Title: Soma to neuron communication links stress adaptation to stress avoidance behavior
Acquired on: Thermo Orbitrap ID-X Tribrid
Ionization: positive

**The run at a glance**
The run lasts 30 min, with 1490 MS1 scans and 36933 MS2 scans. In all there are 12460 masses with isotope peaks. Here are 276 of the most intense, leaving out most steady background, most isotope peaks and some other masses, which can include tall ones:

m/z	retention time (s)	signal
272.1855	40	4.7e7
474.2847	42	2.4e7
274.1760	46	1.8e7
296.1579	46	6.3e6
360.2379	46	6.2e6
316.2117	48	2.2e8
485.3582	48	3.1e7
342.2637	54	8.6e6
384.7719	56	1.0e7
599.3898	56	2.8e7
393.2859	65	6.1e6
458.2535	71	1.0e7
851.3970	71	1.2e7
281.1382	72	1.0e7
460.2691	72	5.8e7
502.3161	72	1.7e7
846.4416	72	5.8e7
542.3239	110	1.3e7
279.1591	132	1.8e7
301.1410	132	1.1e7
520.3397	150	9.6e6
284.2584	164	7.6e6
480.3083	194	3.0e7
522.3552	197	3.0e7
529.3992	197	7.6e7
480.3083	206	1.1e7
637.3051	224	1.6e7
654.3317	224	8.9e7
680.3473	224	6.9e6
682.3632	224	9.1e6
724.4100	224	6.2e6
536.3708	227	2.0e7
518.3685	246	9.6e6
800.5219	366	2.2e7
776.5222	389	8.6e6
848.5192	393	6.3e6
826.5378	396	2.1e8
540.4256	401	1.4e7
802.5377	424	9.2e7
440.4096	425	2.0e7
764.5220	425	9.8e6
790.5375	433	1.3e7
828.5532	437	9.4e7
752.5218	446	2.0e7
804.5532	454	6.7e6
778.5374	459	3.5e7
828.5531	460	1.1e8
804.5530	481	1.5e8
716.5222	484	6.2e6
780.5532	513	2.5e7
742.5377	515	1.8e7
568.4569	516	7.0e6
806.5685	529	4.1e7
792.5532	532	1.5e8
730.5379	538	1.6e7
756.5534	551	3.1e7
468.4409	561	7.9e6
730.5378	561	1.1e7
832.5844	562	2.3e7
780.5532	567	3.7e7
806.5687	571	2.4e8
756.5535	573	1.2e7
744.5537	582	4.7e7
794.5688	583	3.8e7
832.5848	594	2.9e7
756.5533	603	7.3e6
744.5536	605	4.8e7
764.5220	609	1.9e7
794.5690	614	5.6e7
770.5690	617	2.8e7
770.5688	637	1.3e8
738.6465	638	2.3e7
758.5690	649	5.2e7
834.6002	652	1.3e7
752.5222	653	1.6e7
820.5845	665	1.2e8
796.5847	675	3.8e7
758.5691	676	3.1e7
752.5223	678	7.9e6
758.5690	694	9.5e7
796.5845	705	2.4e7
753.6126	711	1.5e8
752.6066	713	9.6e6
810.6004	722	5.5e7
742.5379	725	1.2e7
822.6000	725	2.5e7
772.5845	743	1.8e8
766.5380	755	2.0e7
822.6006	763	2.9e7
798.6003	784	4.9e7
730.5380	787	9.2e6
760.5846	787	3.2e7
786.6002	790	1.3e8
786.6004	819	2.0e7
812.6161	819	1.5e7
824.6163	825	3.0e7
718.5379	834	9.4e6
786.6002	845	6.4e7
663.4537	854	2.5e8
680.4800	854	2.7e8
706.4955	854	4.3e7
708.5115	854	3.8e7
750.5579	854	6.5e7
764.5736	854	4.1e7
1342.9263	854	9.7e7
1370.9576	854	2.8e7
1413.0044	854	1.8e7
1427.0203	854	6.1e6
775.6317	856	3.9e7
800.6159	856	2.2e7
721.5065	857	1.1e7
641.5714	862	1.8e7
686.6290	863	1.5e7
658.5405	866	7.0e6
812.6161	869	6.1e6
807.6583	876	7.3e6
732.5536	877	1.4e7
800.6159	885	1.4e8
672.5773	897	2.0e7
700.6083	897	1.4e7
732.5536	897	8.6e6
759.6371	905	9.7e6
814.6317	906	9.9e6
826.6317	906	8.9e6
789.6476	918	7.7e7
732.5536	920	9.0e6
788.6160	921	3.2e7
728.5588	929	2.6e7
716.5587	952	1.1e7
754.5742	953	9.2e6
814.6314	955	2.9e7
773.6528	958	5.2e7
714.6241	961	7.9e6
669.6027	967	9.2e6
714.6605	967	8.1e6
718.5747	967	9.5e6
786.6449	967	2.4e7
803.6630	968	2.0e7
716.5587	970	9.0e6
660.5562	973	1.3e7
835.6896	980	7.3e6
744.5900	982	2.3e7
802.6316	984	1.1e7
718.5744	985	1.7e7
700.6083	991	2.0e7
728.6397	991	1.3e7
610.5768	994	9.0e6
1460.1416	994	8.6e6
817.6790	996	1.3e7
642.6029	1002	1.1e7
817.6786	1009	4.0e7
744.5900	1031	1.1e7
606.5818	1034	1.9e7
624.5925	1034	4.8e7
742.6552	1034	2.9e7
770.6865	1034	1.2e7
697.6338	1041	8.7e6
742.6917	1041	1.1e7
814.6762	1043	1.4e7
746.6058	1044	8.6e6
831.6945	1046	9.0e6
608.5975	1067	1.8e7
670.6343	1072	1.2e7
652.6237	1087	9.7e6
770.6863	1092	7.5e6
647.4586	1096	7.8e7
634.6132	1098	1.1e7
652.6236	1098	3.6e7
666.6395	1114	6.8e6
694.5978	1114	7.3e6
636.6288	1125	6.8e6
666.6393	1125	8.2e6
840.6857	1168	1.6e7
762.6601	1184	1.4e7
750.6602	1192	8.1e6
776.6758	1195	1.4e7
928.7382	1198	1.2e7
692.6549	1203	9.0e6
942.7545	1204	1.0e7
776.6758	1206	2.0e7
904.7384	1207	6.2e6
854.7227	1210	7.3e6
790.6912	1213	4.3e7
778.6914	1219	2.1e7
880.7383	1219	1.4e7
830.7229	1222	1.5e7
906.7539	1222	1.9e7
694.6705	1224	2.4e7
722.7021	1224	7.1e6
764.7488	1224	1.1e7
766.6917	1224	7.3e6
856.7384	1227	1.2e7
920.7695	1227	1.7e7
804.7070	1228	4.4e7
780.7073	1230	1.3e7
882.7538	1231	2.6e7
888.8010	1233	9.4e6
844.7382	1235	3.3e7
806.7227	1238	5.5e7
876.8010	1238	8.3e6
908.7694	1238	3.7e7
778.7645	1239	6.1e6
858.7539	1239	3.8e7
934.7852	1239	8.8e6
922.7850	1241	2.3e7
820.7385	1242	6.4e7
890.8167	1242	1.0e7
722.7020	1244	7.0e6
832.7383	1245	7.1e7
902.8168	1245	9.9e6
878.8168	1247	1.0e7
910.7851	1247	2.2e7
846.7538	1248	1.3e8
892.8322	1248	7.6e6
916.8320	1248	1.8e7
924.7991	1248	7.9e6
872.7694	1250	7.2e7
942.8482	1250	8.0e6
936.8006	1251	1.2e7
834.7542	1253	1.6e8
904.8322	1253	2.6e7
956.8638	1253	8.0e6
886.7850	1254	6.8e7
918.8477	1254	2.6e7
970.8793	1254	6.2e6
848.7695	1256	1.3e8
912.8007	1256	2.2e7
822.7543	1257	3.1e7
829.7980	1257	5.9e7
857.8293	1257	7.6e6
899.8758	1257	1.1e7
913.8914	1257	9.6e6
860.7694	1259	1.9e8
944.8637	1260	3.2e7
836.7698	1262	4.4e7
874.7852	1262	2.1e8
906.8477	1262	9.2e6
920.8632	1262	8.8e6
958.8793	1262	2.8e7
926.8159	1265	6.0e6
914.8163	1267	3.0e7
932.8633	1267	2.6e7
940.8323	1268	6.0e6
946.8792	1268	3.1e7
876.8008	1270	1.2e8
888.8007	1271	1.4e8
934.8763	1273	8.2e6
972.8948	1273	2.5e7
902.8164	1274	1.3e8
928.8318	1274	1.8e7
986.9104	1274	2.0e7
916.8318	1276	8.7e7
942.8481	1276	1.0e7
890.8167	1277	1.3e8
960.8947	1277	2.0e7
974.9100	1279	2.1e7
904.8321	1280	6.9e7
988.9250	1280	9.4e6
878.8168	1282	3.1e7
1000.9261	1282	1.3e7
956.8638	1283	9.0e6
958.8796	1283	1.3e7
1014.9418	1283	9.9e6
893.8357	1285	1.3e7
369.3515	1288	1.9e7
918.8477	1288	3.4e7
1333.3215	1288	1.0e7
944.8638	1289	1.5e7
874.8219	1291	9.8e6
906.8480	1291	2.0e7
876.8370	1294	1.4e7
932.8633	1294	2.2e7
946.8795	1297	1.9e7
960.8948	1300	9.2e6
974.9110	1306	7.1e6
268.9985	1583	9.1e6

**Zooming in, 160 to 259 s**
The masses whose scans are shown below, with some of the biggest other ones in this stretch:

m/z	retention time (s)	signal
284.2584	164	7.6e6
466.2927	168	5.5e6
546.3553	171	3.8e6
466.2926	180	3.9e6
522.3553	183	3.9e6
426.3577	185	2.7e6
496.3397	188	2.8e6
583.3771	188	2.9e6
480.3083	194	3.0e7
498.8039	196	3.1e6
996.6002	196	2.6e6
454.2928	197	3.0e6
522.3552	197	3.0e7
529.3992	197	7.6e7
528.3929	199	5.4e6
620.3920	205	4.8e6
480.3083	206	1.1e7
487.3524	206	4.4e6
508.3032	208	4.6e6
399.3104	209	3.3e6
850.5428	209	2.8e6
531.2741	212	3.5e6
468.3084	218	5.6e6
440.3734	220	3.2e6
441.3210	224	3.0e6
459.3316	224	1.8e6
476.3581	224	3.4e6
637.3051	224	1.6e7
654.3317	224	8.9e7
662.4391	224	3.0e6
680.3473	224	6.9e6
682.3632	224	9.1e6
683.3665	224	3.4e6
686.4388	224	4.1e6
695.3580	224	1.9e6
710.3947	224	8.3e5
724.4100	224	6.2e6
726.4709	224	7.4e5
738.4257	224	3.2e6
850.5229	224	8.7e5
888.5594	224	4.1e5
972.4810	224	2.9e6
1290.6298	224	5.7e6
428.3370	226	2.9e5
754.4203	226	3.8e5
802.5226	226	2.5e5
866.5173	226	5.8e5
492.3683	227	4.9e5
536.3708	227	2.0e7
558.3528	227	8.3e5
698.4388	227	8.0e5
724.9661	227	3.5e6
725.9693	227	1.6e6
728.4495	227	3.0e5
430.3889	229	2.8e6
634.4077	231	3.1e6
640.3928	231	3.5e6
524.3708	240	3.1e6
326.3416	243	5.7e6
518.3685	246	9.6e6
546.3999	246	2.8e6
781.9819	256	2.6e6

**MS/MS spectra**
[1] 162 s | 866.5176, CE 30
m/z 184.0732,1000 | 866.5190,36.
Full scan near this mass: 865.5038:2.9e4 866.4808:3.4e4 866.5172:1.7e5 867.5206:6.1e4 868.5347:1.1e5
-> Best ion formula, uncertain: C46H77NO12P+.
Peaks:
184.0732 C5H15NO4P+
866.5190 precursor
Structure candidates for C46H76NO12P [M+H]+, most likely first:
CCC=CCC(O)C=CC=CC=CC=CC(O)C(O)CCCC(=O)OC(COC(=O)CCCCCCCCc1oc(CCC)c(C)c1C)COP(=O)([O-])OCC[N+](C)(C)C (0.15)
CCC=CCC(O)C=CC=CC=CC=CC(O)C(O)CCCC(=O)OCC(COP(=O)([O-])OCC[N+](C)(C)C)OC(=O)CCCCCCCCc1oc(CCC)c(C)c1C (0.08)
other (0.77)

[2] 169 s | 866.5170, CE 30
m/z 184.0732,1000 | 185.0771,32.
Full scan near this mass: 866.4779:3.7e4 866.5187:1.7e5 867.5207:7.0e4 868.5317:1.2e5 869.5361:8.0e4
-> Best ion formula, uncertain: C46H77NO12P+.
Peaks:
184.0732 C5H15NO4P+
Structure candidates for C46H76NO12P [M+H]+, most likely first:
CCC=CCC(O)C=CC=CC=CC=CC(O)C(O)CCCC(=O)OCC(COP(=O)([O-])OCC[N+](C)(C)C)OC(=O)CCCCCCCCc1oc(CCC)c(C)c1C (0.22)
CCC=CCC(O)C=CC=CC=CC=CC(O)C(O)CCCC(=O)OC(COC(=O)CCCCCCCCc1oc(CCC)c(C)c1C)COP(=O)([O-])OCC[N+](C)(C)C (0.20)
other (0.58)

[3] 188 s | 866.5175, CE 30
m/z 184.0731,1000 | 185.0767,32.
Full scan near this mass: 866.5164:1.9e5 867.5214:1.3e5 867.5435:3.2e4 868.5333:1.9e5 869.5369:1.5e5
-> Best ion formula, uncertain: C46H77NO12P+.
Peaks:
184.0731 C5H15NO4P+
Structure candidates for C46H76NO12P [M+H]+, most likely first:
CCC=CCC(O)C=CC=CC=CC=CC(O)C(O)CCCC(=O)OCC(COP(=O)([O-])OCC[N+](C)(C)C)OC(=O)CCCCCCCCc1oc(CCC)c(C)c1C (0.22)
CCC=CCC(O)C=CC=CC=CC=CC(O)C(O)CCCC(=O)OC(COC(=O)CCCCCCCCc1oc(CCC)c(C)c1C)COP(=O)([O-])OCC[N+](C)(C)C (0.20)
other (0.58)

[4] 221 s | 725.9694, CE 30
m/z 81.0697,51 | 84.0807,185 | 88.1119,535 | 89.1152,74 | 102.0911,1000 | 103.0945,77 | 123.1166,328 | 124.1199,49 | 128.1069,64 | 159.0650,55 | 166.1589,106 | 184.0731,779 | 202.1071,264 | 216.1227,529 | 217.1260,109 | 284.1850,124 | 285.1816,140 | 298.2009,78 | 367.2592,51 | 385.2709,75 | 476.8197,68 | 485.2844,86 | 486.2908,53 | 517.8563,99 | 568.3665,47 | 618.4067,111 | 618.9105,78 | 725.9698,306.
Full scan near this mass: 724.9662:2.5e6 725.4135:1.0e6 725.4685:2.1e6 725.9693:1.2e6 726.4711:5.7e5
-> Low-mass fragments fit 166.1589 C11H20N+, 159.0650 C7H11O4+, 128.1069 C7H14NO+, 123.1166 C9H15+, 102.0911 C5H12NO+, 88.1119 C5H14N+, 84.0807 C5H10N+, 81.0697 C6H9+. Commonly read as 84.0807 (lysine or pipecolate immonium), though other structures fit. No formula scored well. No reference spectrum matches. The spectrum may be mixed.

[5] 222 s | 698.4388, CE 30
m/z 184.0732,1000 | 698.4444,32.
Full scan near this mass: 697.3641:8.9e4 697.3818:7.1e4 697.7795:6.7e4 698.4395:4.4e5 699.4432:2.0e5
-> Best ion formula, uncertain: C35H66NNaO9P+. This ion alone may not settle the call.

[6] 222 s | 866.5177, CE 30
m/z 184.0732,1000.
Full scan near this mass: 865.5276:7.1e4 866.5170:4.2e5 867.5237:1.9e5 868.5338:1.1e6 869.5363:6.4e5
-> Best ion formula, uncertain: C46H77NO12P+.
Peaks:
184.0732 C5H15NO4P+
Structure candidates for C46H76NO12P [M+H]+, most likely first:
CCC=CCC(O)C=CC=CC=CC=CC(O)C(O)CCCC(=O)OCC(COP(=O)([O-])OCC[N+](C)(C)C)OC(=O)CCCCCCCCc1oc(CCC)c(C)c1C (0.22)
CCC=CCC(O)C=CC=CC=CC=CC(O)C(O)CCCC(=O)OC(COC(=O)CCCCCCCCc1oc(CCC)c(C)c1C)COP(=O)([O-])OCC[N+](C)(C)C (0.20)
other (0.58)

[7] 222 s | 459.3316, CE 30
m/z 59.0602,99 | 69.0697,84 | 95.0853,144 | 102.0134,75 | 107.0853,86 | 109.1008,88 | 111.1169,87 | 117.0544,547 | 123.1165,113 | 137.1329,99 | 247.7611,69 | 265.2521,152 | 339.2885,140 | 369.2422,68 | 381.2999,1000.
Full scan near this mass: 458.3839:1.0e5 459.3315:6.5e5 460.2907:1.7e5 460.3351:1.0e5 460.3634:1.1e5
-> Ion C25H47O7+, likely [M+H]+ of C25H46O7; structure open.
Peaks:
69.0697 C5H9+
95.0853 C7H11+
107.0853 C8H11+
109.1008 C8H13+
111.1169 C8H15+
117.0544 C5H9O3+
123.1165 C9H15+
137.1329 C10H17+
265.2521 C18H33O+
339.2885 C21H39O3+
381.2999 C23H41O4+ (C2H6O3 lost)
Structure candidates for C25H46O7 [M+H]+, most likely first:
CCCCCCCCCCCCCCCC(CC(=O)OC(CO)COC(C)=O)OC(C)=O (0.14)
other (0.86)

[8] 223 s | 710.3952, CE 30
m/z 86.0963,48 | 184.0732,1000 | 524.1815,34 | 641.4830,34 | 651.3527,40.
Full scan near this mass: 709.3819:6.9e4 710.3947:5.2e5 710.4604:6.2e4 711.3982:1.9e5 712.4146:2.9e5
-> No formula scored well. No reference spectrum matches.

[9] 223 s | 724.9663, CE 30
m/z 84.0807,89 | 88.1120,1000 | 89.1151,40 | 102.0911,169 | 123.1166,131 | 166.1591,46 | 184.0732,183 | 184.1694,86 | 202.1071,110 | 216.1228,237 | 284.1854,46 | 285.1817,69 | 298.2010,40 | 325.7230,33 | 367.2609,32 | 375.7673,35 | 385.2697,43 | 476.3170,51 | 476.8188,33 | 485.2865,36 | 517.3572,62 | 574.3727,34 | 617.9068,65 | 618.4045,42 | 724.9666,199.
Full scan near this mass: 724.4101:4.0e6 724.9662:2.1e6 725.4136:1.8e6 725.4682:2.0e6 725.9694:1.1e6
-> Likely multiply charged ion. This ion alone may not settle the call. The spectrum may be mixed.

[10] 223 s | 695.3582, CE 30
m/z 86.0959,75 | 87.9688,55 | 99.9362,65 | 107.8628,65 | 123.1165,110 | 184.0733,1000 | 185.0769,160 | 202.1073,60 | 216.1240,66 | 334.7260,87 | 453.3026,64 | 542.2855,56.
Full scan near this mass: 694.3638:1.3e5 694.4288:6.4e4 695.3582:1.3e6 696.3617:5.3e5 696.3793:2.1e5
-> Best ion formula, uncertain: C35H57N2O8P2+. This ion alone may not settle the call.
Peaks:
86.0959 C5H12N+
123.1165 C9H15+
184.0733 C5H15NO4P+
202.1073 C9H16NO4+

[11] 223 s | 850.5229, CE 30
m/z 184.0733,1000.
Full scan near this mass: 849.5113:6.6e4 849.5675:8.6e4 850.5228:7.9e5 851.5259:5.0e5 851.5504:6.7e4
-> Best ion formula, uncertain: C46H77NO11P+.
Peaks:
184.0733 C5H15NO4P+

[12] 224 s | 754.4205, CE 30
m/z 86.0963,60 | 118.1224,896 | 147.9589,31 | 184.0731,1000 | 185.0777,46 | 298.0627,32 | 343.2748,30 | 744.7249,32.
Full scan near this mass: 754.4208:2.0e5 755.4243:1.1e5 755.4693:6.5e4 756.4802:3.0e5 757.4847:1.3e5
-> Low-mass fragments fit 118.1224 C6H16NO+, 86.0963 C5H12N+. No formula scored well. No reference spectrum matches.

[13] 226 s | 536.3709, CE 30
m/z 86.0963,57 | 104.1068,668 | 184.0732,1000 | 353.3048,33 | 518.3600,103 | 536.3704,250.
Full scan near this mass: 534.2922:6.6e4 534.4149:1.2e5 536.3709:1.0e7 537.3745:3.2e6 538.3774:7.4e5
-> LPC 19:1, C27H54NO7P, [M+H]+; lysophosphatidylcholine by its class-specific fragments.
Peaks:
86.0963 C5H12N+
104.1068 C5H14NO+
184.0732 C5H15NO4P+
518.3600 C27H53NO6P+ (H2O lost)
536.3704 precursor

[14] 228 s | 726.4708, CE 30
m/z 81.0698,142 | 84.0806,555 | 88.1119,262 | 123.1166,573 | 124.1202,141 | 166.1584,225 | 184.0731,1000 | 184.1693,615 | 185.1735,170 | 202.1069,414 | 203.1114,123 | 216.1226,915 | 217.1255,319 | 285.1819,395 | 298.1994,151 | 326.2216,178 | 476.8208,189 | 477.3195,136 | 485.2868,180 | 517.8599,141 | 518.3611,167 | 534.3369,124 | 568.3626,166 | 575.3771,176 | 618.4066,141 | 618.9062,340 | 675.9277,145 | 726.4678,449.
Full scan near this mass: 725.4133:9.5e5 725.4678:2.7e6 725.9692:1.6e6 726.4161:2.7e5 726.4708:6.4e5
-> Best ion formula, uncertain: C39H69NO9P+. This ion alone may not settle the call. The spectrum may be mixed.
Peaks:
81.0698 C6H9+
84.0806 C5H10N+
88.1119 C5H14N+
123.1166 C9H15+
166.1584 C11H20N+
184.0731 C5H15NO4P+
184.1693 C11H22NO+
202.1069 C9H16NO4+
216.1226 C10H18NO4+
285.1819 C12H30O5P+
477.3195 C28H45O6+
485.2868 C22H46O9P+
518.3611 C27H53NO6P+
726.4678 precursor

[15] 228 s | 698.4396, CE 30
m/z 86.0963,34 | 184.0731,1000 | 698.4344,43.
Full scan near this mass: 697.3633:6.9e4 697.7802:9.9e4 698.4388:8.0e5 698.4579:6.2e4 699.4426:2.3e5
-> No formula scored well. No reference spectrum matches.

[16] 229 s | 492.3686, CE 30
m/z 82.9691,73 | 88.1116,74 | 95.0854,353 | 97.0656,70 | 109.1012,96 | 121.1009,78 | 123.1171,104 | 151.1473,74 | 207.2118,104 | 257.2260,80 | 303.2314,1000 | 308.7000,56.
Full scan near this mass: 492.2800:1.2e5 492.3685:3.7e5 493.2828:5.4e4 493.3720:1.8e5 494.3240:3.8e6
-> Best ion formula, uncertain: C29H50NO5+.
Peaks:
88.1116 C5H14N+
95.0854 C7H11+
97.0656 C6H9O+
109.1012 C8H13+
121.1009 C9H13+
123.1171 C9H15+
151.1473 C11H19+
257.2260 C19H29+
303.2314 C20H31O2+

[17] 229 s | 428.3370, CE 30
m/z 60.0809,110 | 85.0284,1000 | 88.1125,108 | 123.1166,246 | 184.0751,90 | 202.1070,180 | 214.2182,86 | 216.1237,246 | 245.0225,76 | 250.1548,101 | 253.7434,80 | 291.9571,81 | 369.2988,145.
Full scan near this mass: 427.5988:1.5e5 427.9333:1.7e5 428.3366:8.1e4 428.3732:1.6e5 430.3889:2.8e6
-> Low-mass fragments fit 123.1166 C9H15+, 85.0284 C4H5O2+, 60.0809 C3H10N+. Commonly read as 85.0284 (the acylcarnitine marker), though other structures fit. No formula scored well. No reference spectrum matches. The spectrum may be mixed.

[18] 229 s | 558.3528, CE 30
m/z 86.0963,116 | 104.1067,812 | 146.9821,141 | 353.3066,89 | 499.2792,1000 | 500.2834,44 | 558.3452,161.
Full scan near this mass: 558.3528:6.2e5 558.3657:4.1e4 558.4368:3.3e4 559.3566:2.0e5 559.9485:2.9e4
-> Appears at about the same time as scan 13, and the two masses fit one molecule, C27H54NO7P, as [M+H]+ there and [M+Na]+ here. Tentatively the lipid LPC 19:1 (C27H54NO7P, [M+Na]+).
Peaks:
86.0963 C5H12N+
104.1067 C5H14NO+
146.9821 C2H5NaO4P+
499.2792 C24H45NaO7P+ (C3H9N lost)

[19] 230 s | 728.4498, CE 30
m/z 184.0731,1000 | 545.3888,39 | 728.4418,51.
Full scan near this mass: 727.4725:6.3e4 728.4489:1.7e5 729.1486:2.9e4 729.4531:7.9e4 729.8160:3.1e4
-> Ion C38H67NO10P+, likely [M+H]+ of C38H66NO10P; structure open.
Peaks:
184.0731 C5H15NO4P+
728.4418 precursor

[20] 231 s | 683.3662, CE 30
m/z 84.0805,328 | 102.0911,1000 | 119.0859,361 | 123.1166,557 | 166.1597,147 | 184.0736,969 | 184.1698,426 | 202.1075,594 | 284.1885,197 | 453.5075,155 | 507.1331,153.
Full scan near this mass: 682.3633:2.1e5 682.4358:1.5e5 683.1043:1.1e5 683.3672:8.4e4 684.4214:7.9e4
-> Low-mass fragments fit 123.1166 C9H15+, 102.0911 C5H12NO+, 84.0805 C5H10N+. Commonly read as 84.0805 (lysine or pipecolate immonium), though other structures fit. No formula scored well. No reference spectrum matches. The spectrum may be mixed.

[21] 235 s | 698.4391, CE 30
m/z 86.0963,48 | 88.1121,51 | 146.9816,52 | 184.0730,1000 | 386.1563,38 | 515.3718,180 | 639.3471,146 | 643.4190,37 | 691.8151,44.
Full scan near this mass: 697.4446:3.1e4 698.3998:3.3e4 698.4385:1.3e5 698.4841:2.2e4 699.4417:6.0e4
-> Best ion formula, uncertain: C35H66NNaO9P+. This ion alone may not settle the call.
Peaks:
86.0963 C5H12N+
88.1121 C5H14N+
146.9816 C2H5NaO4P+
515.3718 C32H51O5+

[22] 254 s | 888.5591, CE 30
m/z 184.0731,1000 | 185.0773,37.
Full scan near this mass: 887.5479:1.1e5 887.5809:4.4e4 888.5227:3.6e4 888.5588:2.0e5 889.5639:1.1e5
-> Best ion formula, uncertain: C46H83NO13P+. This ion alone may not settle the call.
Peaks:
184.0731 C5H15NO4P+

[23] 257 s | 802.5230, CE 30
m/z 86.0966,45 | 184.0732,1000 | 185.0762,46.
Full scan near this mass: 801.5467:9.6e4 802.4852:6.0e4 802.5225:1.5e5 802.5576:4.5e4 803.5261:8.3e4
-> Best ion formula, uncertain: C42H77NO11P+.
Peaks:
86.0966 C5H12N+
184.0732 C5H15NO4P+

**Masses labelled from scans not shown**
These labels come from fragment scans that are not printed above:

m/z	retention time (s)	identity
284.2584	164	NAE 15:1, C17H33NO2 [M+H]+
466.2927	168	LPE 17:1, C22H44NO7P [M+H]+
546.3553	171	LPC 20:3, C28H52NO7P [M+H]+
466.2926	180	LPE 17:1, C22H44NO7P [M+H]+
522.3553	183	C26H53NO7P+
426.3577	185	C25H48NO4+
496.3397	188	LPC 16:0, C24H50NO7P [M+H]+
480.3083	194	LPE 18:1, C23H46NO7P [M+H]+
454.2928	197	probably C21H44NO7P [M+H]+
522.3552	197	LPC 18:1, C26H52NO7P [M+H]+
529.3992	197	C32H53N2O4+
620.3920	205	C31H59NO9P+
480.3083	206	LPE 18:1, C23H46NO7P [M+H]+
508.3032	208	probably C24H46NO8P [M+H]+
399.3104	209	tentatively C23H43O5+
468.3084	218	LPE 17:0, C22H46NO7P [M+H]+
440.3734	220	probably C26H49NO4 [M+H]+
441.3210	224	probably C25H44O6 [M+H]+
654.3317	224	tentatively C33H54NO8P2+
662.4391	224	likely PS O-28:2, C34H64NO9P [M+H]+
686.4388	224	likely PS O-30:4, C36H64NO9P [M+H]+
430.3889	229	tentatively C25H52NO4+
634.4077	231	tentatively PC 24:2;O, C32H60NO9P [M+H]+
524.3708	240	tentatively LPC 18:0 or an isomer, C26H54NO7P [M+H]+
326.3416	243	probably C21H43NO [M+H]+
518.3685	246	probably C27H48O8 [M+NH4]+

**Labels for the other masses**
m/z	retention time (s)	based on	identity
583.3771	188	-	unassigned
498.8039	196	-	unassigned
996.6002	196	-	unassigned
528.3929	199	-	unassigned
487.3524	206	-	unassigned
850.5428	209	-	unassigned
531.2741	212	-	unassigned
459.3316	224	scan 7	probably C25H46O7 [M+H]+
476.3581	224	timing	probably [M+NH4]+ of the molecule that gives 459.3316 (C25H46O7)
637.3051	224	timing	probably [M+H]+ of the molecule that gives 654.3317 (tentatively C33H50O8P2)
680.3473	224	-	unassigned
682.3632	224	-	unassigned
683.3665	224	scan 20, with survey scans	probably an isotope peak of 682.3632
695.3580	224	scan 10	tentatively C35H57N2O8P2+
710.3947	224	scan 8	unassigned
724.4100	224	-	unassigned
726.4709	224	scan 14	tentatively C39H69NO9P+ (the spectrum may be mixed)
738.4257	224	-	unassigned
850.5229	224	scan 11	tentatively C46H77NO11P+
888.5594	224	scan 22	tentatively C46H83NO13P+
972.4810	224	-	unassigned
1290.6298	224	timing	probably [2M+NH4]+ of the molecule that gives 654.3317 (tentatively C33H50O8P2)
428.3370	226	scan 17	unassigned
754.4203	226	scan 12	unassigned
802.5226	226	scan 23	tentatively C42H77NO11P+
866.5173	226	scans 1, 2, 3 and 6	tentatively C46H77NO12P+
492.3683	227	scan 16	tentatively C29H50NO5+
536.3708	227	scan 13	LPC 19:1, C27H54NO7P [M+H]+
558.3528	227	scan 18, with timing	probably [M+Na]+ of the molecule that gives 536.3708 (LPC 19:1)
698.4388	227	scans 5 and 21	tentatively C35H66NNaO9P+
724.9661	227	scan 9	probably a multiply charged ion
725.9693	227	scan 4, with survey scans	probably an isotope peak of 724.9661
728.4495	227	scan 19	probably C38H66NO10P [M+H]+
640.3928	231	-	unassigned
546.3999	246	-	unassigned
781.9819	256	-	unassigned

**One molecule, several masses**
- At 224 s, 2 masses probably come from one molecule, C25H46O7: 459.3316 [M+H]+ and 476.3581 [M+NH4]+.
- At 224 s, 3 masses probably come from one molecule, C33H50O8P2: 654.3317 [M+NH4]+, 637.3051 [M+H]+ and 1290.6298 [2M+NH4]+.
- At 227 s, 2 masses probably come from one molecule, LPC 19:1 (C27H54NO7P): 536.3708 [M+H]+ and 558.3528 [M+Na]+.